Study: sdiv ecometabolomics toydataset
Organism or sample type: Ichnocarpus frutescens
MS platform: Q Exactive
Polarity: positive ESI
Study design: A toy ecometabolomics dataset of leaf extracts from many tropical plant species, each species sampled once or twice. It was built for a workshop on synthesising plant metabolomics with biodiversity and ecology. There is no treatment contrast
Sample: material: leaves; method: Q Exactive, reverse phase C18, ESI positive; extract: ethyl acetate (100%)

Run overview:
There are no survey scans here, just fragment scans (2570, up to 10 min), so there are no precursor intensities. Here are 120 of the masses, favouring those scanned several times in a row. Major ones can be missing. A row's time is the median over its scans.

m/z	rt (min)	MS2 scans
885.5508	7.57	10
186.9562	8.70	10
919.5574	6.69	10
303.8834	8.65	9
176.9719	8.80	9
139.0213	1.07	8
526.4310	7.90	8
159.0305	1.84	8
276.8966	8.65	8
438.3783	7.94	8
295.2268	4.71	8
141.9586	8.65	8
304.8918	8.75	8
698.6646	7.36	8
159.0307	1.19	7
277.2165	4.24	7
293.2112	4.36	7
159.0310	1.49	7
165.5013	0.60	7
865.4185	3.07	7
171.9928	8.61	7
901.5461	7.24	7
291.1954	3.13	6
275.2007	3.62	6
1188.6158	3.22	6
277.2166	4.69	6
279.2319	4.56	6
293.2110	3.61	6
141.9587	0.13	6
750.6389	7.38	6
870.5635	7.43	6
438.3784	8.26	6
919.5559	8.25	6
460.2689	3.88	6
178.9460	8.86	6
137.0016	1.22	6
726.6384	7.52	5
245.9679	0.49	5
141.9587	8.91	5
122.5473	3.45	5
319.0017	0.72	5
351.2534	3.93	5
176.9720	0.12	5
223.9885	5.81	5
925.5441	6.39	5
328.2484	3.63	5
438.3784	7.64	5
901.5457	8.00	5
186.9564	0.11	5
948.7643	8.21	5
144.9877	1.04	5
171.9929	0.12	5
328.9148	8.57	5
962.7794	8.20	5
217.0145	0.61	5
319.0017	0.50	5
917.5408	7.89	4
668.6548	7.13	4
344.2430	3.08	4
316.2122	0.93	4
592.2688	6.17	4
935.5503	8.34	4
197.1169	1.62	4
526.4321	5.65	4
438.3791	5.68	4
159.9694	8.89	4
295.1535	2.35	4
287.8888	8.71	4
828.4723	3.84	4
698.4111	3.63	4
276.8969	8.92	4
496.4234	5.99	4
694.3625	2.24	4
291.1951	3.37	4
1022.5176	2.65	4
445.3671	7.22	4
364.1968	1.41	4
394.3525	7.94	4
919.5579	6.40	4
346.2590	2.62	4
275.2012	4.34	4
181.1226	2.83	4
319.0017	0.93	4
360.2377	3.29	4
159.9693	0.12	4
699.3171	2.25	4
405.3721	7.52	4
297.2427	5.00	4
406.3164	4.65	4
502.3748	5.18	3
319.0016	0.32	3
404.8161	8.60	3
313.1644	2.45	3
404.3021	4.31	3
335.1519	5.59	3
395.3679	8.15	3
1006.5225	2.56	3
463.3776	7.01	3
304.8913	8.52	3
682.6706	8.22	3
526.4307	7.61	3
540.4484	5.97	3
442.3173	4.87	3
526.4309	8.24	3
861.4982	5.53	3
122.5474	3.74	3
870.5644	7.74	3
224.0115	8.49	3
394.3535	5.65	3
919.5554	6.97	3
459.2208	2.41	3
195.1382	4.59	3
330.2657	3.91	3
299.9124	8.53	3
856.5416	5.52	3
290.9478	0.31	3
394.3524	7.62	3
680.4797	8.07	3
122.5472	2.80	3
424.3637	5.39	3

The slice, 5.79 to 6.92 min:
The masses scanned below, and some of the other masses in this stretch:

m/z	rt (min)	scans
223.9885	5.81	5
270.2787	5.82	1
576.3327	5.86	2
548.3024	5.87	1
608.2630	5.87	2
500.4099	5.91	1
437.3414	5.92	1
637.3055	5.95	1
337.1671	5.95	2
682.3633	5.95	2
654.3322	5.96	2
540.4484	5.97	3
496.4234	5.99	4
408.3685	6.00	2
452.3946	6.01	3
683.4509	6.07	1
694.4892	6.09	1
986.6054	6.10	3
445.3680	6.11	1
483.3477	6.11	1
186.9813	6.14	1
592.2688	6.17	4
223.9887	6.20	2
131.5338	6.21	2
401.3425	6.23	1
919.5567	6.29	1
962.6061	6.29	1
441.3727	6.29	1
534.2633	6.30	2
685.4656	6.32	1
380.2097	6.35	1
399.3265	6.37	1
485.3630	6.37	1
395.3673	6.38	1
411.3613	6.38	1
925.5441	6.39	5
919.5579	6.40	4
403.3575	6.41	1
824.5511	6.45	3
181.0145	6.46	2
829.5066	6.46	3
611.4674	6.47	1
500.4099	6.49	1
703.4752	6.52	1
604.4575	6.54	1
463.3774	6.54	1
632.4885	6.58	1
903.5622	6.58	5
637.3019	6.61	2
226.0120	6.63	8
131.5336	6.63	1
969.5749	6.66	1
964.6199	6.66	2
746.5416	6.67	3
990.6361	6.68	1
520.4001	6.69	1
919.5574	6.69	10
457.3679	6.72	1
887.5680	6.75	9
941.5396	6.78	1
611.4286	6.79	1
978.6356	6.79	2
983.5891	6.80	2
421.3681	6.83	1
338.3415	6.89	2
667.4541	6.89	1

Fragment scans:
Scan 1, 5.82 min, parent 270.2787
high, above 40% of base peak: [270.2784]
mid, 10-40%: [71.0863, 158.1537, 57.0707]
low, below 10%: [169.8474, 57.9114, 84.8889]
Likely formula C17H35NO ([M+H]+, ion C17H36NO+).
Peak formulas, by exact mass:
  57.0707: C4H9+
  71.0863: C5H11+
  158.1537: C9H20NO+
  270.2784: C17H36NO+ precursor
Possible structures for C17H35NO [M+H]+ (probability):
  N,N-bis(2-ethylhexyl)formamide, CCCCC(CC)CN(C=O)CC(CC)CCCC (0.28)
  N,N-dioctylformamide, CCCCCCCCN(C=O)CCCCCCCC (0.06)
  N-octylnonanamide, CCCCCCCCNC(=O)CCCCCCCC (0.04)
  none of these (0.62)

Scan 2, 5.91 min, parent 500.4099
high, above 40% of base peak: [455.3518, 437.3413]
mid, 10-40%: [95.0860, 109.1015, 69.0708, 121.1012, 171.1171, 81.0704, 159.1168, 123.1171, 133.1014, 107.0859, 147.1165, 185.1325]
Best ion formula, uncertain: C32H54NO3+.
Peak formulas, by exact mass:
  69.0708: C5H9+
  81.0704: C6H9+
  95.0860: C7H11+
  107.0859: C8H11+
  109.1015: C8H13+
  121.1012: C9H13+
  123.1171: C9H15+
  133.1014: C10H13+
  147.1165: C11H15+
  159.1168: C12H15+
  171.1171: C13H15+
  185.1325: C14H17+
  437.3413: C30H45O2+
  455.3518: C30H47O3+

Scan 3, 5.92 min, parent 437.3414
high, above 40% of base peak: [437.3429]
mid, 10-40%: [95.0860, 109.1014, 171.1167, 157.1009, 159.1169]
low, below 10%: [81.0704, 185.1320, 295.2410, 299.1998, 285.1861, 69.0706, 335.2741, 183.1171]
Best ion formula, uncertain: C30H45O2+.
Peak formulas, by exact mass:
  69.0706: C5H9+
  81.0704: C6H9+
  95.0860: C7H11+
  109.1014: C8H13+
  157.1009: C12H13+
  159.1169: C12H15+
  171.1167: C13H15+
  183.1171: C14H15+
  185.1320: C14H17+
  285.1861: C19H25O2+
  295.2410: C22H31+
  299.1998: C20H27O2+
  335.2741: C25H35+
  437.3429: C30H45O2+ precursor

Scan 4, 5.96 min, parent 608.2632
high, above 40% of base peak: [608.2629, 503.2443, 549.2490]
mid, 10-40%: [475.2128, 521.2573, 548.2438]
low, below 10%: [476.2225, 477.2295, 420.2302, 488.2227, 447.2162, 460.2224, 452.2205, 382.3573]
Mass differences fit C2H4O2 to 548.2438, C5H8O4 to 476.2225. Ranked ion formulas (unconfirmed): C37H38NO7+, score 0.10.

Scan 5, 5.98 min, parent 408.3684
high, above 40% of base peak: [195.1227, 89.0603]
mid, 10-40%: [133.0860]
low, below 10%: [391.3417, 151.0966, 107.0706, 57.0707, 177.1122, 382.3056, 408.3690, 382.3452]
[M+NH4]+ of C22H46O5; a weak lead is 2-[2-[2-(2-tetradecoxyethoxy)ethoxy]ethoxy]ethanol, CCCCCCCCCCCCCCOCCOCCOCCOCCO or something close to it. Class: Organooxygen compounds.
Peak formulas, by exact mass:
  57.0707: C4H9+
  107.0706: C4H11O3+
  151.0966: C6H15O4+
  195.1227: C8H19O5+
  391.3417: C22H47O5+
  408.3690: C22H50NO5+ precursor

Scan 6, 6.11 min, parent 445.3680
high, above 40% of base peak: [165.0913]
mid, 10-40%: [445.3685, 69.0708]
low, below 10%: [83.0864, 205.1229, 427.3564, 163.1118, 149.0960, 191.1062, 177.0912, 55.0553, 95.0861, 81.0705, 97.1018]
Composition C29H49O3+; not identified further. Class: Prenol lipids.
Peak formulas, by exact mass:
  55.0553: C4H7+
  69.0708: C5H9+
  81.0705: C6H9+
  83.0864: C6H11+
  95.0861: C7H11+
  149.0960: C10H13O+
  163.1118: C11H15O+
  165.0913: C10H13O2+
  177.0912: C11H13O2+
  191.1062: C12H15O2+
  205.1229: C13H17O2+
  427.3564: C29H47O2+
  445.3685: C29H49O3+ precursor

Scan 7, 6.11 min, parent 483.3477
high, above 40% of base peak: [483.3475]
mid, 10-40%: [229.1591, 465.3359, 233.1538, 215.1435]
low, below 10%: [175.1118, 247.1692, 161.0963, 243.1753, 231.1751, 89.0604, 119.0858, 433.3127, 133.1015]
Level 4: C31H47O4+.
Peak formulas, by exact mass:
  119.0858: C9H11+
  133.1015: C10H13+
  161.0963: C11H13O+
  175.1118: C12H15O+
  215.1435: C15H19O+
  229.1591: C16H21O+
  231.1751: C16H23O+
  233.1538: C15H21O2+
  243.1753: C17H23O+
  247.1692: C16H23O2+
  433.3127: C30H41O2+
  465.3359: C31H45O3+
  483.3475: C31H47O4+ precursor

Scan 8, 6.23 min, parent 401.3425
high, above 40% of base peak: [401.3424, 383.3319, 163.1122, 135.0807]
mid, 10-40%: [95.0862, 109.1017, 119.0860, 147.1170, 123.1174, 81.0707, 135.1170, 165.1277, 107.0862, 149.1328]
Likely formula C27H44O2 ([M+H]+, ion C27H45O2+).
Peak formulas, by exact mass:
  81.0707: C6H9+
  95.0862: C7H11+
  107.0862: C8H11+
  109.1017: C8H13+
  119.0860: C9H11+
  123.1174: C9H15+
  135.0807: C9H11O+
  135.1170: C10H15+
  147.1170: C11H15+
  149.1328: C11H17+
  163.1122: C11H15O+
  165.1277: C11H17O+
  383.3319: C27H43O+
  401.3424: C27H45O2+ precursor
Possible structures for C27H44O2 [M+H]+ (probability):
  CC(=O)C1(C)CCC2C(C)(CCC3(C)C4CC(C)(C)CCC4(C)CCC23C)C1=O (0.09)
  12-Deacetylhyrtial, CC1(C)CCCC2(C)C1(C)CCC1(C)C3(C)CC=C(C=O)CC3(C)C(O)CC21C (0.06)
  7-Oxocholesterol, CC(C)CCCC(C)C1CCC2C3C(=O)C=C4CC(O)CCC4(C)C3CCC12C (0.03)
  none of these (0.82)

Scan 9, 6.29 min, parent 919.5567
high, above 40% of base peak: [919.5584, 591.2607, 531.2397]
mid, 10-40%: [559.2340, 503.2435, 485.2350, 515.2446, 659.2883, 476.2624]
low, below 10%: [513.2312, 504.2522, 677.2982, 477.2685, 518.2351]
Likely formula C55H74N4O8 ([M+H]+, ion C55H75N4O8+).
Peak formulas, by exact mass:
  477.2685: C31H33N4O+
  518.2351: C34H32NO4+
  591.2607: C35H35N4O5+
  659.2883: C41H41NO7+•
  677.2982: C39H41N4O7+
  919.5584: C55H75N4O8+ precursor

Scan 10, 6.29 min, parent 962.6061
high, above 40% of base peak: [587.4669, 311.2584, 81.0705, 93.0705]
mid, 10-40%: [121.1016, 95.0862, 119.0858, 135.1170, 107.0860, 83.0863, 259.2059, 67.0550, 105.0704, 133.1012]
Best ion formula, uncertain: C49H88NO17+.
Peak formulas, by exact mass:
  67.0550: C5H7+
  81.0705: C6H9+
  83.0863: C6H11+
  93.0705: C7H9+
  95.0862: C7H11+
  105.0704: C8H9+
  107.0860: C8H11+
  119.0858: C9H11+
  121.1016: C9H13+
  133.1012: C10H13+
  135.1170: C10H15+
  259.2059: C18H27O+
  311.2584: C19H35O3+
  587.4669: C37H63O5+
Possible structures for C49H84O17 [M+NH4]+ (probability):
  CC(CCC(OC(O)C(OC(O)C(O)=C(O)C(O)CCO)=C(O)C(O)CCOC1OC(CO)C(O)C(O)C1O)C(C)(C)O)C1CCC2(C)C3CC=C4C(CCC(C)C4(C)C)C3(C)CCC12C (0.07)
  CC(CCC(OC1OC(COC(O)C(O)=C(O)C(O)CCO)C(O)C(O)C1OC(O)C(O)=C(O)C(O)CCO)C(C)(C)O)C1CCC2(C)C3CC=C4C(CCC(C)C4(C)C)C3(C)CCC12C (0.05)
  CC(CCC(OC(O)C(OC(O)C(O)=C(O)C(O)CCO)=C(O)C(O)CCOC(O)C(O)=C(O)C(O)CCO)C(C)(C)O)C1CCC2(C)C3CC=C4C(CCC(C)C4(C)C)C3(C)CCC12C (0.05)
  none of these (0.83)

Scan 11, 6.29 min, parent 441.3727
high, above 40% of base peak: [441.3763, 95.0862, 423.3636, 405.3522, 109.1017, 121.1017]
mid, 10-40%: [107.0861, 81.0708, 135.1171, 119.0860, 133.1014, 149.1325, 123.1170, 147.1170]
Likely formula C30H48O2 ([M+H]+, ion C30H49O2+). Class: Prenol lipids.
Peak formulas, by exact mass:
  81.0708: C6H9+
  95.0862: C7H11+
  107.0861: C8H11+
  109.1017: C8H13+
  119.0860: C9H11+
  121.1017: C9H13+
  123.1170: C9H15+
  133.1014: C10H13+
  135.1171: C10H15+
  147.1170: C11H15+
  149.1325: C11H17+
  405.3522: C30H45+
  423.3636: C30H47O+
  441.3763: C30H49O2+ precursor
Possible structures for C30H48O2 [M+H]+ (probability):
  allobetulone, CC1(C)CCC23CCC4(C)C(CCC5C6(C)CCC(=O)C(C)(C)C6CCC54C)C2C1OC3 (0.08)
  Canophyllal, CC1C(=O)CCC2C1(C)CCC1C2(C)CCC2(C)C3CC(C)(C)CCC3(C=O)CCC12C (0.06)
  none of these (0.86)

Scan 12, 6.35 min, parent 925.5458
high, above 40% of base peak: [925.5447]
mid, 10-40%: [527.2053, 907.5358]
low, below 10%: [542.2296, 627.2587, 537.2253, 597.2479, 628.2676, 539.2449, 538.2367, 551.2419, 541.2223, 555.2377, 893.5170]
Likely formula C55H74N4O7 ([M+Na]+, ion C55H74N4NaO7+). Class: Tetrapyrroles and derivatives. Another ion of the same compound would help confirm this.
Peak formulas, by exact mass:
  597.2479: C35H34N4NaO4+
  627.2587: C36H36N4NaO5+
  893.5170: C54H70N4NaO6+
  907.5358: C55H72N4NaO6+
  925.5447: C55H74N4NaO7+ precursor

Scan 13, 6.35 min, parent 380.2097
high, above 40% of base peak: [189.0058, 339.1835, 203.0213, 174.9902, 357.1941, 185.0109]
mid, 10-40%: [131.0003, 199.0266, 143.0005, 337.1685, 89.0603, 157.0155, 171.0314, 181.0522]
Likely metal adduct ion.

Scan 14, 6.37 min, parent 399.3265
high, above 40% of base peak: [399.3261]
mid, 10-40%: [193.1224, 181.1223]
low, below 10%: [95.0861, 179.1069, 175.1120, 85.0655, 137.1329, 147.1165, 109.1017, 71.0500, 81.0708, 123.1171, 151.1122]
Best ion formula, uncertain: C27H43O2+.
Peak formulas, by exact mass:
  71.0500: C4H7O+
  81.0708: C6H9+
  85.0655: C5H9O+
  95.0861: C7H11+
  109.1017: C8H13+
  123.1171: C9H15+
  137.1329: C10H17+
  147.1165: C11H15+
  151.1122: C10H15O+
  175.1120: C12H15O+
  179.1069: C11H15O2+
  181.1223: C11H17O2+
  193.1224: C12H17O2+
  399.3261: C27H43O2+ precursor

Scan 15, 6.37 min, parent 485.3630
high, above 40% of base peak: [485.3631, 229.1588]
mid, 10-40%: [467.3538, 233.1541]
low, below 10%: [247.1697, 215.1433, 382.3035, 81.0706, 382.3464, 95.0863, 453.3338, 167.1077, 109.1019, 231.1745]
Composition C31H49O4+; not identified further.
Peak formulas, by exact mass:
  81.0706: C6H9+
  95.0863: C7H11+
  109.1019: C8H13+
  167.1077: C10H15O2+
  215.1433: C15H19O+
  229.1588: C16H21O+
  231.1745: C16H23O+
  233.1541: C15H21O2+
  247.1697: C16H23O2+
  467.3538: C31H47O3+
  485.3631: C31H49O4+ precursor

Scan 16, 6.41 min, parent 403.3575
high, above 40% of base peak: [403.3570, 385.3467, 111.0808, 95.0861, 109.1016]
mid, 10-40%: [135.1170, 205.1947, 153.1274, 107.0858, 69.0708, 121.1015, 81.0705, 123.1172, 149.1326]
Composition C27H47O2+; not identified further.
Peak formulas, by exact mass:
  69.0708: C5H9+
  81.0705: C6H9+
  95.0861: C7H11+
  107.0858: C8H11+
  109.1016: C8H13+
  111.0808: C7H11O+
  121.1015: C9H13+
  123.1172: C9H15+
  135.1170: C10H15+
  149.1326: C11H17+
  153.1274: C10H17O+
  205.1947: C15H25+
  385.3467: C27H45O+
  403.3570: C27H47O2+ precursor

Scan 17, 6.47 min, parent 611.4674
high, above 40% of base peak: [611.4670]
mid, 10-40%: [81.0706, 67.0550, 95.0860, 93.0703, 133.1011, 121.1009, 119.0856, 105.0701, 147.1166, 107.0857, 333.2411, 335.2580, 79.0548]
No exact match. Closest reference: DG 36:6 ([M+H]+ 613.4827), shifted by -2.0157 (-H2). (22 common, 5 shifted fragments) Ion C39H63O5+, neutral C39H62O5. The link is tentative.
Peak formulas, by exact mass:
  67.0550: C5H7+
  79.0548: C6H7+
  81.0706: C6H9+
  93.0703: C7H9+
  95.0860: C7H11+
  105.0701: C8H9+
  107.0857: C8H11+
  119.0856: C9H11+
  121.1009: C9H13+
  133.1011: C10H13+
  147.1166: C11H15+
  333.2411: C21H33O3+
  335.2580: C21H35O3+
  611.4670: C39H63O5+ precursor

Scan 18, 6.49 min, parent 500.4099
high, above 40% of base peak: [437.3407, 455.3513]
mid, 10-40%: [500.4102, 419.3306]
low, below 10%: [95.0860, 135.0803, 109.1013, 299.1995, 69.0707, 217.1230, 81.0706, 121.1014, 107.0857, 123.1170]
Composition C32H54NO3+; not identified further.
Peak formulas, by exact mass:
  69.0707: C5H9+
  95.0860: C7H11+
  109.1013: C8H13+
  135.0803: C9H11O+
  217.1230: C14H17O2+
  299.1995: C20H27O2+
  419.3306: C30H43O+
  437.3407: C30H45O2+
  455.3513: C30H47O3+
  500.4102: C32H54NO3+ precursor

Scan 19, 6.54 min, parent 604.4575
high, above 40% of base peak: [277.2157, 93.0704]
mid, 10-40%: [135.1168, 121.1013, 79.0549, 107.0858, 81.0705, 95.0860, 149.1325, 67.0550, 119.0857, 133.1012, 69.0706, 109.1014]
Best ion formula, uncertain: C36H62NO6+.
Peak formulas, by exact mass:
  67.0550: C5H7+
  69.0706: C5H9+
  79.0549: C6H7+
  81.0705: C6H9+
  93.0704: C7H9+
  95.0860: C7H11+
  107.0858: C8H11+
  109.1014: C8H13+
  119.0857: C9H11+
  121.1013: C9H13+
  133.1012: C10H13+
  135.1168: C10H15+
  149.1325: C11H17+
  277.2157: C18H29O2+

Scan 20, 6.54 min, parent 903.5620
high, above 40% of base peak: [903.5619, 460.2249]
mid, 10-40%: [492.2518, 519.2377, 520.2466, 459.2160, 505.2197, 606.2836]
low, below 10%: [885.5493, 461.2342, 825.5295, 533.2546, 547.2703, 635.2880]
Likely formula C55H74N4O7 ([M+H]+, ion C55H75N4O7+). Class: Tetrapyrroles and derivatives.
Peak formulas, by exact mass:
  460.2249: C27H30N3O4+
  505.2197: C28H31N3O6+•
  606.2836: C38H40NO6+
  635.2880: C37H39N4O6+
  825.5295: C53H69N4O4+
  885.5493: C55H73N4O6+
  903.5619: C55H75N4O7+ precursor
Possible structures for C55H74N4O7 [M+H]+ (probability):
  C=Cc1c(C)c2cc3nc(c4c5nc(cc6[nH]c(cc1[nH]2)c(C)c6CC)C(C)=C5C(=O)OC4(O)C(=O)OC)C(CCC(=O)OCC=C(C)CCCC(C)CCCC(C)CCCC(C)C)C3C (0.18)
  C=Cc1c(C)c2cc3nc(c4c5nc(cc6[nH]c(cc1[nH]2)c(C)c6CC)C(C)=C5C1(O)OOC41C(=O)OC)C(CCC(=O)OCC=C(C)CCCC(C)CCCC(C)CCCC(C)C)C3C (0.03)
  none of these (0.79)

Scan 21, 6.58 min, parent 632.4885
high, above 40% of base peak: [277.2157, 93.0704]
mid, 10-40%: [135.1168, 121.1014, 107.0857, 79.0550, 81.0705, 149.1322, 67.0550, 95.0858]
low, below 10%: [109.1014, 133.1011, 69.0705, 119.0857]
Ranked ion formulas (unconfirmed): C38H66NO6+, score 0.60. Top candidate: [M+NH4]+ of C38H62O6. Assuming C38H66NO6+: assigned ions: 277.2157 C18H29O2+, 149.1322 C11H17+, 135.1168 C10H15+, 133.1011 C10H13+, 121.1014 C9H13+, 119.0857 C9H11+, 109.1014 C8H13+, 107.0857 C8H11+, 95.0858 C7H11+, 93.0704 C7H9+, 81.0705 C6H9+, 79.0550 C6H7+, 69.0705 C5H9+, 67.0550 C5H7+. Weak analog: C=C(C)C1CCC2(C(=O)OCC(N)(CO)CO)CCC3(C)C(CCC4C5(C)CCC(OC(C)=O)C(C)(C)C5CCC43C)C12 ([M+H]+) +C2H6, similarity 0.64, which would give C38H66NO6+.

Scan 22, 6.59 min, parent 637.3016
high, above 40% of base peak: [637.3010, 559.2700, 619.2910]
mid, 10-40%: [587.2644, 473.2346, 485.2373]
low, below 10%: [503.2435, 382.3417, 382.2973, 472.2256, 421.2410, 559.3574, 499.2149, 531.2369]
Likely formula C37H40N4O6 ([M+H]+, ion C37H41N4O6+). Class: Tetrapyrroles and derivatives.
Peak formulas, by exact mass:
  485.2373: C32H29N4O+
  559.2700: C35H35N4O3+
  587.2644: C36H35N4O4+
  619.2910: C37H39N4O5+
  637.3010: C37H41N4O6+ precursor

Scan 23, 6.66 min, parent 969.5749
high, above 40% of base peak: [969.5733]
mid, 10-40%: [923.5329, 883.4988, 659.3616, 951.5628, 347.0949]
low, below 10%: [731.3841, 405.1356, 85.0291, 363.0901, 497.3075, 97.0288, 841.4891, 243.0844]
Mass differences fit H2O to 951.5628, C2H6O to 923.5329. Small ions: 85.0291 C4H5O2+.

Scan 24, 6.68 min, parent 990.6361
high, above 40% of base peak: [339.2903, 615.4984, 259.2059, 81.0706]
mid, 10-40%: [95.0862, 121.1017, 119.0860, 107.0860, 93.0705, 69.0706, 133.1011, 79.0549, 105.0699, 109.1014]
Small ions: 133.1011 C10H13+, 121.1017 C9H13+, 119.0860 C9H11+, 109.1014 C8H13+, 107.0860 C8H11+, 105.0699 C8H9+, 95.0862 C7H11+, 93.0705 C7H9+, 81.0706 C6H9+, 79.0549 C6H7+, 69.0706 C5H9+.

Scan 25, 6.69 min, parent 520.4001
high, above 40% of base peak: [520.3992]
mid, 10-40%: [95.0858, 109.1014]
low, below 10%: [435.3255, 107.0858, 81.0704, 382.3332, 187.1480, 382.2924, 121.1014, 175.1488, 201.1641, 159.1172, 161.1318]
Best ion formula, uncertain: C31H54NO5+.
Peak formulas, by exact mass:
  81.0704: C6H9+
  95.0858: C7H11+
  107.0858: C8H11+
  109.1014: C8H13+
  121.1014: C9H13+
  159.1172: C12H15+
  175.1488: C13H19+
  187.1480: C14H19+
  201.1641: C15H21+
  382.3332: C23H44NO3+
  435.3255: C30H43O2+
  520.3992: C31H54NO5+ precursor
Possible structures for C31H50O5 [M+NH4]+ (probability):
  Methyl asiatate, COC(=O)C12CCC(C)C(C)C1C1=CCC3C4(C)CC(O)C(O)C(C)(CO)C4CCC3(C)C1(C)CC2 (0.14)
  COC(=O)C12CCC(C)C(C)C1C1=CC(O)C3C4(C)CC(O)C(O)C(C)(C)C4CCC3(C)C1(C)CC2 (0.06)
  CC1CCC2(CC(=O)O)CCC3(C)C(=CCC4C5(C)CC(O)C(O)C(C)(CO)C5CCC43C)C2C1C (0.04)
  none of these (0.76)

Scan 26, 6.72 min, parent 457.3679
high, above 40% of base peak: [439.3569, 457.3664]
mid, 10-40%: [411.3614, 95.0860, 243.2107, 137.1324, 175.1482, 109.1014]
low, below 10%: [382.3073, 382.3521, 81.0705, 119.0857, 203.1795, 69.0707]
Composition C30H49O3+; not identified further.
Peak formulas, by exact mass:
  69.0707: C5H9+
  81.0705: C6H9+
  95.0860: C7H11+
  109.1014: C8H13+
  119.0857: C9H11+
  137.1324: C10H17+
  175.1482: C13H19+
  203.1795: C15H23+
  243.2107: C18H27+
  411.3614: C29H47O+
  439.3569: C30H47O2+
  457.3664: C30H49O3+ precursor

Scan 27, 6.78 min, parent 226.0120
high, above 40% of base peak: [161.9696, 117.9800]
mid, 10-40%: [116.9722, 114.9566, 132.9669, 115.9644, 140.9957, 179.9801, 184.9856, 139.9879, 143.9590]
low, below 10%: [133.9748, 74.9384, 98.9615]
Likely inorganic or metal-containing ion.

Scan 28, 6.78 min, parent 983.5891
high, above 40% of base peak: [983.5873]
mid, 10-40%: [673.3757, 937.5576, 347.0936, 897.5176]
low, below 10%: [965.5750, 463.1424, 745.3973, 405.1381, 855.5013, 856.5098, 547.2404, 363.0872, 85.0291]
Small ions: 85.0291 C4H5O2+.

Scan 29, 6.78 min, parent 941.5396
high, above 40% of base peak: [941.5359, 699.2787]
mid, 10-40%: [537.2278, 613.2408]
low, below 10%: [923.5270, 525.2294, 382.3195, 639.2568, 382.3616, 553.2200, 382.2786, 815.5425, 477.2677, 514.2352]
Likely formula C55H74N4O8 ([M+Na]+, ion C55H74N4NaO8+). Another ion of the same compound would help confirm this.
Peak formulas, by exact mass:
  382.2786: C18H40NO7+
  382.3195: C23H41N3Na+
  699.2787: C39H40N4NaO7+
  923.5270: C55H72N4NaO7+
  941.5359: C55H74N4NaO8+ precursor

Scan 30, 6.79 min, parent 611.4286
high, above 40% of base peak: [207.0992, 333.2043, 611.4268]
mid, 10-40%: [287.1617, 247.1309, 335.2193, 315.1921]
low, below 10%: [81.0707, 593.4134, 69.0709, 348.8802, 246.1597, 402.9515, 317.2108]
Best ion formula, uncertain: C36H60NaO6+. This scan alone may not settle the call.
Peak formulas, by exact mass:
  69.0709: C5H9+
  81.0707: C6H9+
  207.0992: C10H16NaO3+
  247.1309: C13H20NaO3+
  287.1617: C16H24NaO3+
  315.1921: C18H28NaO3+
  333.2043: C18H30NaO4+
  335.2193: C18H32NaO4+
  611.4268: C36H60NaO6+ precursor

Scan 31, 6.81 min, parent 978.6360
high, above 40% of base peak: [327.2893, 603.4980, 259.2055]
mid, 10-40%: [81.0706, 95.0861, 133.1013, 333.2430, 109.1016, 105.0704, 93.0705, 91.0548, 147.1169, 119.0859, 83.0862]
Small ions: 147.1169 C11H15+, 133.1013 C10H13+, 119.0859 C9H11+, 109.1016 C8H13+, 105.0704 C8H9+, 95.0861 C7H11+, 93.0705 C7H9+, 91.0548 C7H7+, 83.0862 C6H11+, 81.0706 C6H9+.

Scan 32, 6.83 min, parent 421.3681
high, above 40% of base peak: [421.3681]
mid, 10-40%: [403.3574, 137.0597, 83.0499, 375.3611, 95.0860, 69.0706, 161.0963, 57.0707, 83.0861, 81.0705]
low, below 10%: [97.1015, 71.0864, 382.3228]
Composition C27H49O3+; not identified further.
Peak formulas, by exact mass:
  57.0707: C4H9+
  69.0706: C5H9+
  71.0864: C5H11+
  81.0705: C6H9+
  83.0499: C5H7O+
  83.0861: C6H11+
  95.0860: C7H11+
  97.1015: C7H13+
  137.0597: C8H9O2+
  161.0963: C11H13O+
  375.3611: C26H47O+
  403.3574: C27H47O2+
  421.3681: C27H49O3+ precursor

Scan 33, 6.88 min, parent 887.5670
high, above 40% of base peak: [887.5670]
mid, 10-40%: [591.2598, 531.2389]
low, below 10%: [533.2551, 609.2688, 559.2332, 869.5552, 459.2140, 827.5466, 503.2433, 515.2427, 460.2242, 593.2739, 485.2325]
Likely formula C55H74N4O6 ([M+H]+, ion C55H75N4O6+). Class: Tetrapyrroles and derivatives.
Peak formulas, by exact mass:
  459.2140: C36H27+
  460.2242: C27H30N3O4+
  531.2389: C33H31N4O3+
  533.2551: C33H33N4O3+
  559.2332: C34H31N4O4+
  591.2598: C35H35N4O5+
  593.2739: C35H37N4O5+
  609.2688: C35H37N4O6+
  827.5466: C53H71N4O4+
  869.5552: C55H73N4O5+
  887.5670: C55H75N4O6+ precursor

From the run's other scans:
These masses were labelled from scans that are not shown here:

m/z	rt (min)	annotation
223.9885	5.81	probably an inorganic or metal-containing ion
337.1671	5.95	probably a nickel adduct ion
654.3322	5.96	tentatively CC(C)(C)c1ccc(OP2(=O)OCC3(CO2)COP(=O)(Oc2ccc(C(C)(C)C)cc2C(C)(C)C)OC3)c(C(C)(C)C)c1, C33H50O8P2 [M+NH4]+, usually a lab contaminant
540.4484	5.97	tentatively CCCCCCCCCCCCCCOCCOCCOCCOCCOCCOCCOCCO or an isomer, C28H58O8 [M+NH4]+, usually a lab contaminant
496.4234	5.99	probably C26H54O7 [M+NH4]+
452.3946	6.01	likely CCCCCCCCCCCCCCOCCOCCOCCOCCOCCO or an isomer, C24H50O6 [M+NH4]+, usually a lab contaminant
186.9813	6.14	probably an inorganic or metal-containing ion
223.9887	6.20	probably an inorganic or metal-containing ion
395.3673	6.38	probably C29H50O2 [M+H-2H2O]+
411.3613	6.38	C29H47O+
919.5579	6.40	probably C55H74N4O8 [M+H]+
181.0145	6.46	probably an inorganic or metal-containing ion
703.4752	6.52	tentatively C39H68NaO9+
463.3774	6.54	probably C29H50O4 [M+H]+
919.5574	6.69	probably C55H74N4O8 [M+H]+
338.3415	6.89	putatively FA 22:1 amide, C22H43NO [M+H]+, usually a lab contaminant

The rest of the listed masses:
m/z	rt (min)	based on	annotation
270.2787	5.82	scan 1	probably C17H35NO [M+H]+
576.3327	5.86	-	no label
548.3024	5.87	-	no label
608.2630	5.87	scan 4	no label
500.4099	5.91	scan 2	tentatively C32H54NO3+
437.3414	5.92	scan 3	tentatively C30H45O2+
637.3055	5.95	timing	probably [M+H]+ of the molecule that gives 654.3322 (C33H50O8P2), usually a lab contaminant
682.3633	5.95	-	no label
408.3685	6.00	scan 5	tentatively 2-[2-[2-(2-tetradecoxyethoxy)ethoxy]ethoxy]ethanol or an isomer, C22H46O5 [M+NH4]+, usually a lab contaminant
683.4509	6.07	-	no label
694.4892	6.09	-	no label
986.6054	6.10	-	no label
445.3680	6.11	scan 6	C29H49O3+
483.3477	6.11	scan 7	C31H47O4+
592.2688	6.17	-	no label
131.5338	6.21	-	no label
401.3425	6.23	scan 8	probably C27H44O2 [M+H]+
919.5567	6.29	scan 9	probably C55H74N4O8 [M+H]+
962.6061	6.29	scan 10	tentatively C49H88NO17+
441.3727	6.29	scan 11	probably C30H48O2 [M+H]+
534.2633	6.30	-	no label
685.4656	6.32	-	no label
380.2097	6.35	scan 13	probably a metal adduct ion
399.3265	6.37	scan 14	tentatively C27H43O2+
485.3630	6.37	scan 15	C31H49O4+
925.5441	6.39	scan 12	probably C55H74N4O7 [M+Na]+
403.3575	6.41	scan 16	C27H47O2+
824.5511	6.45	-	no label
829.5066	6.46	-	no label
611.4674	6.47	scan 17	probably C39H62O5 [M+H]+
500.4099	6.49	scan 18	C32H54NO3+
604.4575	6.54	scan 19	tentatively C36H62NO6+
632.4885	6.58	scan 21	no label
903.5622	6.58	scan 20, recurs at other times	probably C55H74N4O7 [M+H]+ (perhaps background, or a peak's tail)
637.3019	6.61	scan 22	probably C37H40N4O6 [M+H]+
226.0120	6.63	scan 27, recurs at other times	probably an inorganic or metal-containing ion (perhaps background, or a peak's tail)
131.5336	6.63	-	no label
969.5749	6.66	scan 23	no label
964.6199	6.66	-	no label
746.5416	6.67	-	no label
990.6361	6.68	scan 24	no label
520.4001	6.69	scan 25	tentatively C31H54NO5+
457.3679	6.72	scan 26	C30H49O3+
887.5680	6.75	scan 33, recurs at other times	probably C55H74N4O6 [M+H]+ (perhaps background, or a peak's tail)
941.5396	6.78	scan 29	probably C55H74N4O8 [M+Na]+
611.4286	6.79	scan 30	tentatively C36H60NaO6+
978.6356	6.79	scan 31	no label
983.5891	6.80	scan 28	no label
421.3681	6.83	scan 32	C27H49O3+
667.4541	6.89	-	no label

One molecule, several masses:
- At 5.96 min, 2 masses probably come from one molecule, tentatively CC(C)(C)c1ccc(OP2(=O)OCC3(CO2)COP(=O)(Oc2ccc(C(C)(C)C)cc2C(C)(C)C)OC3)c(C(C)(C)C)c1 (C33H50O8P2), usually a lab contaminant: 654.3322 [M+NH4]+ and 637.3055 [M+H]+.